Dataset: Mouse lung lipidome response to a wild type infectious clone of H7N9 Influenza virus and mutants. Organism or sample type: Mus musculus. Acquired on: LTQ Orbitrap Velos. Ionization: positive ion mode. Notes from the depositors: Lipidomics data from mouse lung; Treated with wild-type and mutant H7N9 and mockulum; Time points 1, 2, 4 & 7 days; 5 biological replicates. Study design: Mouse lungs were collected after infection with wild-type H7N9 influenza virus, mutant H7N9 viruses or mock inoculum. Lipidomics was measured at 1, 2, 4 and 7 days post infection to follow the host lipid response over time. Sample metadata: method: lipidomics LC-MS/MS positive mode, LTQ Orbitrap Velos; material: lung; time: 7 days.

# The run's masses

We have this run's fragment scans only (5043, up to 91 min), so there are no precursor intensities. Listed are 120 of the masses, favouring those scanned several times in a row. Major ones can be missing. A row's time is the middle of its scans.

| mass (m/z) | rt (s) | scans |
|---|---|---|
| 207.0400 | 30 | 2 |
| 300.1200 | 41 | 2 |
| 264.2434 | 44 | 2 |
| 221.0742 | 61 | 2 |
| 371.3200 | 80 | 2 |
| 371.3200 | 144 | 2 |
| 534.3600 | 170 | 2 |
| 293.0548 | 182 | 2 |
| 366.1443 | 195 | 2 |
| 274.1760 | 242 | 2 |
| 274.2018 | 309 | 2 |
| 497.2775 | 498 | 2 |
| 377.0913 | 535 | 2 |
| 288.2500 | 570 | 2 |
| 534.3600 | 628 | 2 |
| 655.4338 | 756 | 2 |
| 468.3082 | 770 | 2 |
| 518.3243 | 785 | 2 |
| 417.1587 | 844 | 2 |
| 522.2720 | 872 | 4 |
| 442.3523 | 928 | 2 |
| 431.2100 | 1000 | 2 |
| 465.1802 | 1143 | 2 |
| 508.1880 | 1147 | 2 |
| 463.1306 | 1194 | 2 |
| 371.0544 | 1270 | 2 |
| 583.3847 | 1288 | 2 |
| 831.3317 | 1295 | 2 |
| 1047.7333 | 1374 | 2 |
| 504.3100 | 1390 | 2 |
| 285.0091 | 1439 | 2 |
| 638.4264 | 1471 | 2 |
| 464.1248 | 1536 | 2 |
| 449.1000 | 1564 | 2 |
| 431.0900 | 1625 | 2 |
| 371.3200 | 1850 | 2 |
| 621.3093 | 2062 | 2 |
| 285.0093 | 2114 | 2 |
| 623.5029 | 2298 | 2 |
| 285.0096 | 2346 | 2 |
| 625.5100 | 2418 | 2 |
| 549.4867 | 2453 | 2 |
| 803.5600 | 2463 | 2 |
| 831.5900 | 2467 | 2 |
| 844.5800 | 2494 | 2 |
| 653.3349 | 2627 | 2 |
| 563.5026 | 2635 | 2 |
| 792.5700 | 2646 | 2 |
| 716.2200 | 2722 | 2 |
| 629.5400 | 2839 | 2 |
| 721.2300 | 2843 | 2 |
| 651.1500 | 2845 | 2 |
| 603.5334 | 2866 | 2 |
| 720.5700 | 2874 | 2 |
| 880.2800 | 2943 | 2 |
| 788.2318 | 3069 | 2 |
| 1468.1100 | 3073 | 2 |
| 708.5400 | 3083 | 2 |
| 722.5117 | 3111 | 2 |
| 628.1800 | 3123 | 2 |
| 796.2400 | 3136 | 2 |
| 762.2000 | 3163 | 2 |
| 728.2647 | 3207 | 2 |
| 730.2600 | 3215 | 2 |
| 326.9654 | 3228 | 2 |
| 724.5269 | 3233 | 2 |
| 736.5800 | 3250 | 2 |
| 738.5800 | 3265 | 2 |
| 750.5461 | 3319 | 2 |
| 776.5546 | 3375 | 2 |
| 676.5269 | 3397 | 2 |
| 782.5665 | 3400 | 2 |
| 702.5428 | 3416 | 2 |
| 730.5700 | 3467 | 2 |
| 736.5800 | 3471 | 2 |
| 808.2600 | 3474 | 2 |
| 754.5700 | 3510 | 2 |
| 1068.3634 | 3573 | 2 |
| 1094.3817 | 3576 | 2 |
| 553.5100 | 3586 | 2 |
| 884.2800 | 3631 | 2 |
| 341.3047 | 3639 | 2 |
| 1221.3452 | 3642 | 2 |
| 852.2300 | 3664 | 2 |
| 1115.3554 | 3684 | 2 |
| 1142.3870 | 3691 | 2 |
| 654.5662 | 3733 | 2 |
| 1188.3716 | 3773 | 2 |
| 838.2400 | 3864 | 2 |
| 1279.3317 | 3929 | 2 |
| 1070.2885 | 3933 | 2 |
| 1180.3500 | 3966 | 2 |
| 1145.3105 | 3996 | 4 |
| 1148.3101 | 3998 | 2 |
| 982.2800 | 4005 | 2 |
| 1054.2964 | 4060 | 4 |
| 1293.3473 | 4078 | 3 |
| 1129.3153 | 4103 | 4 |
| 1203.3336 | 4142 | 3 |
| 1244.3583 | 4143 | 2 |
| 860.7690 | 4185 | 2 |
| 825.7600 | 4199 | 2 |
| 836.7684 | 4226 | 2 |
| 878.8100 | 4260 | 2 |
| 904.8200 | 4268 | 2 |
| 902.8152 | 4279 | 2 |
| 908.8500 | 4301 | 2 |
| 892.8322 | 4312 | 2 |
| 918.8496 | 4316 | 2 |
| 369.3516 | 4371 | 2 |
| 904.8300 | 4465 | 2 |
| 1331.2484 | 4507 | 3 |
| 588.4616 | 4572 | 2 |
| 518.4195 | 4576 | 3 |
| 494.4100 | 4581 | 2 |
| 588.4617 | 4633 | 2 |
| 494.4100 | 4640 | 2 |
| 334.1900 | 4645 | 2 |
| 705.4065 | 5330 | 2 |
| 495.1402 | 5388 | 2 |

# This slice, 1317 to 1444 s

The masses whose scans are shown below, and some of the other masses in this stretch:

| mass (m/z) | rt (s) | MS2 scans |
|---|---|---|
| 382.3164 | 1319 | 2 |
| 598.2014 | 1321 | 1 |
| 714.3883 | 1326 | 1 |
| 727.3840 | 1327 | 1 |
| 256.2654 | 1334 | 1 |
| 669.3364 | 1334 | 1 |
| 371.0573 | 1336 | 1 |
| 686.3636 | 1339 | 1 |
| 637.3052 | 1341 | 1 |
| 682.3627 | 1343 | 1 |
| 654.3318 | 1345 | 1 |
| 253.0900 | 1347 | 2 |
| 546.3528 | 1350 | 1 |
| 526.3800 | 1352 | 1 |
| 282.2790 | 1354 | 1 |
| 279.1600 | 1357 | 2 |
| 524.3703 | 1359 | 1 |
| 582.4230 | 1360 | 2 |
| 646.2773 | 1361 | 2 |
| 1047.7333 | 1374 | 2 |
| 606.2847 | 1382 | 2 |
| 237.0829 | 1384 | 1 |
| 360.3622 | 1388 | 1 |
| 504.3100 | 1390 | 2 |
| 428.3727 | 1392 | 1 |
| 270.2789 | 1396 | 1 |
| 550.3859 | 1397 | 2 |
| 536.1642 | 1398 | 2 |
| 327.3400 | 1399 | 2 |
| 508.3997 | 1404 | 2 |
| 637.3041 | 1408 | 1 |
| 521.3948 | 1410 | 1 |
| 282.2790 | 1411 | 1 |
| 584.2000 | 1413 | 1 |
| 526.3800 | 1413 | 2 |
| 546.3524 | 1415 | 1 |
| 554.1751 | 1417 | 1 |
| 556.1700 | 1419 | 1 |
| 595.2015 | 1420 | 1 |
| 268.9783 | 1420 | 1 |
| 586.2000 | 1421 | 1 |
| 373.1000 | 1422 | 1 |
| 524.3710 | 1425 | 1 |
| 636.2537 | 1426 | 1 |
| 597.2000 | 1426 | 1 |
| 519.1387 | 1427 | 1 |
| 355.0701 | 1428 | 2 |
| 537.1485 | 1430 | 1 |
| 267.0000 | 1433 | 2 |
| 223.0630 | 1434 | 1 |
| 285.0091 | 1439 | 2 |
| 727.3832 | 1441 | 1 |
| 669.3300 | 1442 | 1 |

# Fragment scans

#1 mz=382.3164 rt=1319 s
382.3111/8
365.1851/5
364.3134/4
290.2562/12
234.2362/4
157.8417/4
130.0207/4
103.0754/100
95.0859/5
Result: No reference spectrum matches. No formula scored well. Low-mass fragments fit 103.0754 C5H11O2+.

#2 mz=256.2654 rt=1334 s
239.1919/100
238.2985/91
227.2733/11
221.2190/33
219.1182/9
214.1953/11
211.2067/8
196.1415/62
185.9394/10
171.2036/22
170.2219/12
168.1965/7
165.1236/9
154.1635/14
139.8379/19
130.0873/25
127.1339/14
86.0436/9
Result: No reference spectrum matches. No formula scored well.

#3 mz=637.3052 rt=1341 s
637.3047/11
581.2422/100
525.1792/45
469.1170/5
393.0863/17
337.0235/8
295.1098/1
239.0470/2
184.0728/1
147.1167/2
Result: [M+H]+ of C33H50O8P2; best candidate, uncertain: CC(C)(C)c1ccc(OP2(=O)OCC3(CO2)COP(=O)(Oc2ccc(C(C)(C)C)cc2C(C)(C)C)OC3)c(C(C)(C)C)c1. This scan alone may not settle the call. Estimated probability 0.60.
Annotated peaks:
337.0235 C11H15O8P2+
393.0863 C15H23O8P2+
469.1170 C21H27O8P2+
525.1792 C25H35O8P2+
581.2422 C29H43O8P2+ (loss of C4H8)
637.3047 C33H51O8P2+ (precursor)
Ranked candidates for C33H50O8P2 [M+H]+:
60% CC(C)(C)c1ccc(OP2(=O)OCC3(CO2)COP(=O)(Oc2ccc(C(C)(C)C)cc2C(C)(C)C)OC3)c(C(C)(C)C)c1
40% not listed

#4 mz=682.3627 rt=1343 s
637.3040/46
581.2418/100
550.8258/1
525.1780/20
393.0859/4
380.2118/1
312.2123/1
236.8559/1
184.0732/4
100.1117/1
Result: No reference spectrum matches. Tentative formulas, best first: C35H58NO8P2+, score 0.21. Precursor loses C2H7N to 637.3040.

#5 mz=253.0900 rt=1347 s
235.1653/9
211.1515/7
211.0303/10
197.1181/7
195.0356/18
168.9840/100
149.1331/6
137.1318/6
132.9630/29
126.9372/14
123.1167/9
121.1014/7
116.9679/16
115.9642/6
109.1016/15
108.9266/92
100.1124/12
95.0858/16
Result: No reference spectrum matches. No formula scored well. Low-mass fragments fit 149.1331 C11H17+, 123.1167 C9H15+, 121.1014 C9H13+, 109.1016 C8H13+, 95.0858 C7H11+.

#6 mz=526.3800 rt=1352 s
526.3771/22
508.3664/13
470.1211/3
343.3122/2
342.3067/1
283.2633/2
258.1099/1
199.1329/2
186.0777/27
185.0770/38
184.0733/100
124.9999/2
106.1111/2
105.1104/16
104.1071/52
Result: Best ion formula, uncertain: C26H55NO7P+. The selected precursor is its M+2 isotope peak. Estimated probability 0.80.

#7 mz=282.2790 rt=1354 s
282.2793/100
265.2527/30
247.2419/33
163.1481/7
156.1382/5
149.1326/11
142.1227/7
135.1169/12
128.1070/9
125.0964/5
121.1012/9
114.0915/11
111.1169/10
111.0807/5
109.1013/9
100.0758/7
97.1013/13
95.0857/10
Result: Tentatively the lipid FA 18:1 amide (C18H35NO, [M+H]+). Estimated probability 0.61.
Annotated peaks:
95.0857 C7H11+
97.1013 C7H13+
100.0758 C5H10NO+
109.1013 C8H13+
111.0807 C7H11O+
111.1169 C8H15+
114.0915 C6H12NO+
121.1012 C9H13+
125.0964 C8H13O+
128.1070 C7H14NO+
135.1169 C10H15+
142.1227 C8H16NO+
149.1326 C11H17+
156.1382 C9H18NO+
247.2419 C18H31+ (loss of H2O + NH3)
265.2527 C18H33O+ (loss of NH3)
282.2793 C18H36NO+ (precursor)

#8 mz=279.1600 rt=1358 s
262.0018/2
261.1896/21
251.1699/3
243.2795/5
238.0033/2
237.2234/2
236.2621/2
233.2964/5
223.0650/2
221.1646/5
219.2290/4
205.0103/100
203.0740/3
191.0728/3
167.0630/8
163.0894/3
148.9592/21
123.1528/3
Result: The ion is C16H23O4+. This scan alone may not settle the call. Much of the strong signal is not assigned to this ion.

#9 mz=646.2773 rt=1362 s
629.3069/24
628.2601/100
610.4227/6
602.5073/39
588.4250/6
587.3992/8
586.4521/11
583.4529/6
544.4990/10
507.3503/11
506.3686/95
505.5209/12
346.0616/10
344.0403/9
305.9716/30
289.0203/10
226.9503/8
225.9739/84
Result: Best ion formula, uncertain: C32H44N3O9S+. This scan alone may not settle the call.

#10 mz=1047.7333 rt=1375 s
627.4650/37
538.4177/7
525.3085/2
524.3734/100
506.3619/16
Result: The ion is C52H109N2O14P2+. This scan alone may not settle the call. Much of the strong signal is not assigned to this ion.

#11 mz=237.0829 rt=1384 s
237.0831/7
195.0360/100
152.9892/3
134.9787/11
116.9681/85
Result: Reads as inorganic or metal-containing ion. Estimated probability 0.93.

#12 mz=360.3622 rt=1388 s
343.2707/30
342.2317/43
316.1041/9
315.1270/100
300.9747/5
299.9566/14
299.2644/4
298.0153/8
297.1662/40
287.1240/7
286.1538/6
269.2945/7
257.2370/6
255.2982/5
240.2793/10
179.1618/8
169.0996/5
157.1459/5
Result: Best ion formula, uncertain: C25H46N+.

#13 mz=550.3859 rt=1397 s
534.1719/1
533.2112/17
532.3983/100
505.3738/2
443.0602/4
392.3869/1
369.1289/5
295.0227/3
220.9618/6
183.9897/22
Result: The ion is C28H57NO7P+. This scan alone may not settle the call. Much of the strong signal is not assigned to this ion.

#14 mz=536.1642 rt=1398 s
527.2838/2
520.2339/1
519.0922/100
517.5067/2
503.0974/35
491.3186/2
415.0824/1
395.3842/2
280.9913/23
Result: Reads as siloxane background ion. This scan alone may not settle the call. Estimated probability 0.93.

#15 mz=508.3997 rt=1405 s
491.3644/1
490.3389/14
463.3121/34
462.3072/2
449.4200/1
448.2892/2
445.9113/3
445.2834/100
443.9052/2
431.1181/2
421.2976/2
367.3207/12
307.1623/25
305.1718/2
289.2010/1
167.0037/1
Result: Best ion formula, uncertain: C30H54NO5+. This scan alone may not settle the call. Much of the strong signal is not assigned to this ion.

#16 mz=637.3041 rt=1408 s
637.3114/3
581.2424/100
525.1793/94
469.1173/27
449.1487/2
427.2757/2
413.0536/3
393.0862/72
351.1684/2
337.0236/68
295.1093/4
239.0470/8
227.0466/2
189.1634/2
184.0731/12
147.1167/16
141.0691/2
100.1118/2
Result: Best ion formula, uncertain: C33H51O8P2+. Estimated probability 0.58.
Annotated peaks:
147.1167 C11H15+
239.0470 C11H12O4P+
295.1093 C15H20O4P+
337.0236 C11H15O8P2+
393.0862 C15H23O8P2+
469.1173 C21H27O8P2+
525.1793 C25H35O8P2+
581.2424 C29H43O8P2+ (loss of C4H8)
637.3114 C33H51O8P2+ (precursor)
Ranked candidates for C33H50O8P2 [M+H]+:
28% CC(C)(C)c1ccc(OP2(=O)OCC3(CO2)COP(=O)(Oc2ccc(C(C)(C)C)cc2C(C)(C)C)OC3)c(C(C)(C)C)c1
72% not listed

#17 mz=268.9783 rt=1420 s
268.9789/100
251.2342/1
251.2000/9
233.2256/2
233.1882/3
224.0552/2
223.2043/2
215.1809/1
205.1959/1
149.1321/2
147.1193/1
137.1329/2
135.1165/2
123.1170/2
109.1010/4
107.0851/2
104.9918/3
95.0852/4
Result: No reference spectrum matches. No formula scored well.

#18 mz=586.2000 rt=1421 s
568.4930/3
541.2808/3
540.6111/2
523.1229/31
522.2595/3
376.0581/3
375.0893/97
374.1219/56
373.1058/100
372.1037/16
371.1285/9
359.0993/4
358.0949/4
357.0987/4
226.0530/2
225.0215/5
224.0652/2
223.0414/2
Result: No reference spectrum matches. Tentative formulas, best first: C30H37NO7PS+, score 0.08.

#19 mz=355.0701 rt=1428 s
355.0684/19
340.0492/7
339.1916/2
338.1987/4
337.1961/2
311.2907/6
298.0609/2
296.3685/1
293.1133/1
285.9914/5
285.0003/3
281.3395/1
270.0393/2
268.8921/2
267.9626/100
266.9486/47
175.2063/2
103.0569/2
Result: Reads as inorganic or metal-containing ion. This scan alone may not settle the call. Estimated probability 0.78.

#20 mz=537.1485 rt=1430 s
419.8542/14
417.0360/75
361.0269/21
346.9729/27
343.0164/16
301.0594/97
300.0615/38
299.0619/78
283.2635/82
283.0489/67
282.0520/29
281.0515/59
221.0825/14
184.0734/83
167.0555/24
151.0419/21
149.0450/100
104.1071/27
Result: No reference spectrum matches. No formula scored well. Low-mass fragments fit 104.1071 C5H14NO+.

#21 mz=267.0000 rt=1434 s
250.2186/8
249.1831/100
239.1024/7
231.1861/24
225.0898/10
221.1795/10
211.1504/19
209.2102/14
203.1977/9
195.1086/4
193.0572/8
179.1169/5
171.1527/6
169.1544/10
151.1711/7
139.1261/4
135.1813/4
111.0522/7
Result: Reads as inorganic or metal-containing ion. This scan alone may not settle the call. Estimated probability 0.78.

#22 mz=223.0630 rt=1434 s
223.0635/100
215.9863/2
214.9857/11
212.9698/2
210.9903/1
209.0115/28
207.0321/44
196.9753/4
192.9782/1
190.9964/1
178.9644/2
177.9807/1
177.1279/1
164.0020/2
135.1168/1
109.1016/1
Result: Reads as siloxane background ion. Estimated probability 0.95.

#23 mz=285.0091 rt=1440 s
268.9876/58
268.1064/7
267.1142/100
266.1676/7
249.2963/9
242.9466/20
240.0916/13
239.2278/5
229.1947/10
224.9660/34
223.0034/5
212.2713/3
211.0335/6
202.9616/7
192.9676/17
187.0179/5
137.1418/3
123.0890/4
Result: Reads as inorganic or metal-containing ion. This scan alone may not settle the call. Estimated probability 0.78.

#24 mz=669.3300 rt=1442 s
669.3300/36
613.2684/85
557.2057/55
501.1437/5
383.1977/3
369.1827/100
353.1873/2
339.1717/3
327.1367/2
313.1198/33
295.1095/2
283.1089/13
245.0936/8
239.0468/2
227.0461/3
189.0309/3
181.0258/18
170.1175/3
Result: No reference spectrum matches. Tentative formulas, best first: C41H46N2NaO5+, score 0.18. Precursor loses C4H8 to 613.2684.

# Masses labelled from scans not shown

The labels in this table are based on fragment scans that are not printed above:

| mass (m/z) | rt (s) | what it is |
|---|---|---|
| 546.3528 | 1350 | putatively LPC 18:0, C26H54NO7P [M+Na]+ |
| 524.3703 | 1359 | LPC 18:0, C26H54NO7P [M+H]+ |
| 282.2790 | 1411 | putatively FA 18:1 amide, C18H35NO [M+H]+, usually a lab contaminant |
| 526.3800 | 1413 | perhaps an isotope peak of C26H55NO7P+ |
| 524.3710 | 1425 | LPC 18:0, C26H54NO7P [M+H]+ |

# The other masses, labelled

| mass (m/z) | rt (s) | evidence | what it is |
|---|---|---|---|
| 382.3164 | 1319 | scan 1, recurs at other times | not assigned (perhaps background, or a peak's tail) |
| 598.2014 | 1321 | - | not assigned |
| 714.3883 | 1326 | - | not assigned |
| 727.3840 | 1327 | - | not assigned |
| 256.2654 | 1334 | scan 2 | not assigned |
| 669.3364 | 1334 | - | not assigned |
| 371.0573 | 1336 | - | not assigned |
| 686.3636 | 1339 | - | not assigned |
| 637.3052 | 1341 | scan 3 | tentatively CC(C)(C)c1ccc(OP2(=O)OCC3(CO2)COP(=O)(Oc2ccc(C(C)(C)C)cc2C(C)(C)C)OC3)c(C(C)(C)C)c1, C33H50O8P2 [M+H]+, usually a lab contaminant |
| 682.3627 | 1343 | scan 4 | not assigned |
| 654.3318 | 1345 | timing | probably [M+NH4]+ of the molecule that gives 637.3052 (C33H50O8P2), usually a lab contaminant |
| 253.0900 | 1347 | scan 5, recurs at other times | not assigned (perhaps background, or a peak's tail) |
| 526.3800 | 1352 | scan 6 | perhaps an isotope peak of C26H55NO7P+ |
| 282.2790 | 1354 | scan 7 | tentatively FA 18:1 amide, C18H35NO [M+H]+, usually a lab contaminant |
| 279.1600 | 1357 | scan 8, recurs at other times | probably C16H23O4+ (the spectrum may be mixed) (perhaps background, or a peak's tail) |
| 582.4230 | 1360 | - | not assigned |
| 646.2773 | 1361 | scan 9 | tentatively C32H44N3O9S+ |
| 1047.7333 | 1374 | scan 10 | probably C52H109N2O14P2+ (the spectrum may be mixed) |
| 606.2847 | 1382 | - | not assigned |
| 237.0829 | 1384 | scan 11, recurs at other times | probably an inorganic or metal-containing ion (perhaps background, or a peak's tail) |
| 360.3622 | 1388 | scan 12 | tentatively C25H46N+ |
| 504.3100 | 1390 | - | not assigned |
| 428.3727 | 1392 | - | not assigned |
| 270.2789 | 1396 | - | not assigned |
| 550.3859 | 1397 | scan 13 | probably C28H57NO7P+ (the spectrum may be mixed) |
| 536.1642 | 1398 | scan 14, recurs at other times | probably a siloxane background ion (perhaps background, or a peak's tail) |
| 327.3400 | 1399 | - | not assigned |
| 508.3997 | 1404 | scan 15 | tentatively C30H54NO5+ (the spectrum may be mixed) |
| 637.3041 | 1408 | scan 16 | tentatively C33H51O8P2+ |
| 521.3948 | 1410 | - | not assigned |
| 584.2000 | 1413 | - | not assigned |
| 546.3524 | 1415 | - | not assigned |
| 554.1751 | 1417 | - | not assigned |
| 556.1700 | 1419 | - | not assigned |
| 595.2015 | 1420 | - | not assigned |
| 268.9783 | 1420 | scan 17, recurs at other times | not assigned (perhaps background, or a peak's tail) |
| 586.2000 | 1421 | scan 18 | not assigned |
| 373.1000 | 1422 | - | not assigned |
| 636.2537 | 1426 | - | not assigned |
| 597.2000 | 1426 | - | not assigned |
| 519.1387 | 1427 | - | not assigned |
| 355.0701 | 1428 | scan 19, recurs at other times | probably an inorganic or metal-containing ion (perhaps background, or a peak's tail) |
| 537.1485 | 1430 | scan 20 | not assigned |
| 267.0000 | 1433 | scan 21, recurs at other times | probably an inorganic or metal-containing ion (perhaps background, or a peak's tail) |
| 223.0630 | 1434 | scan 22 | probably a siloxane background ion |
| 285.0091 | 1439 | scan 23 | probably an inorganic or metal-containing ion |
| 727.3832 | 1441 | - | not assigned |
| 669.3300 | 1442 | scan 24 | not assigned |

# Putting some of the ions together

- At 1341 s, 2 masses probably come from one molecule, tentatively CC(C)(C)c1ccc(OP2(=O)OCC3(CO2)COP(=O)(Oc2ccc(C(C)(C)C)cc2C(C)(C)C)OC3)c(C(C)(C)C)c1 (C33H50O8P2), usually a lab contaminant: 637.3052 [M+H]+ and 654.3318 [M+NH4]+.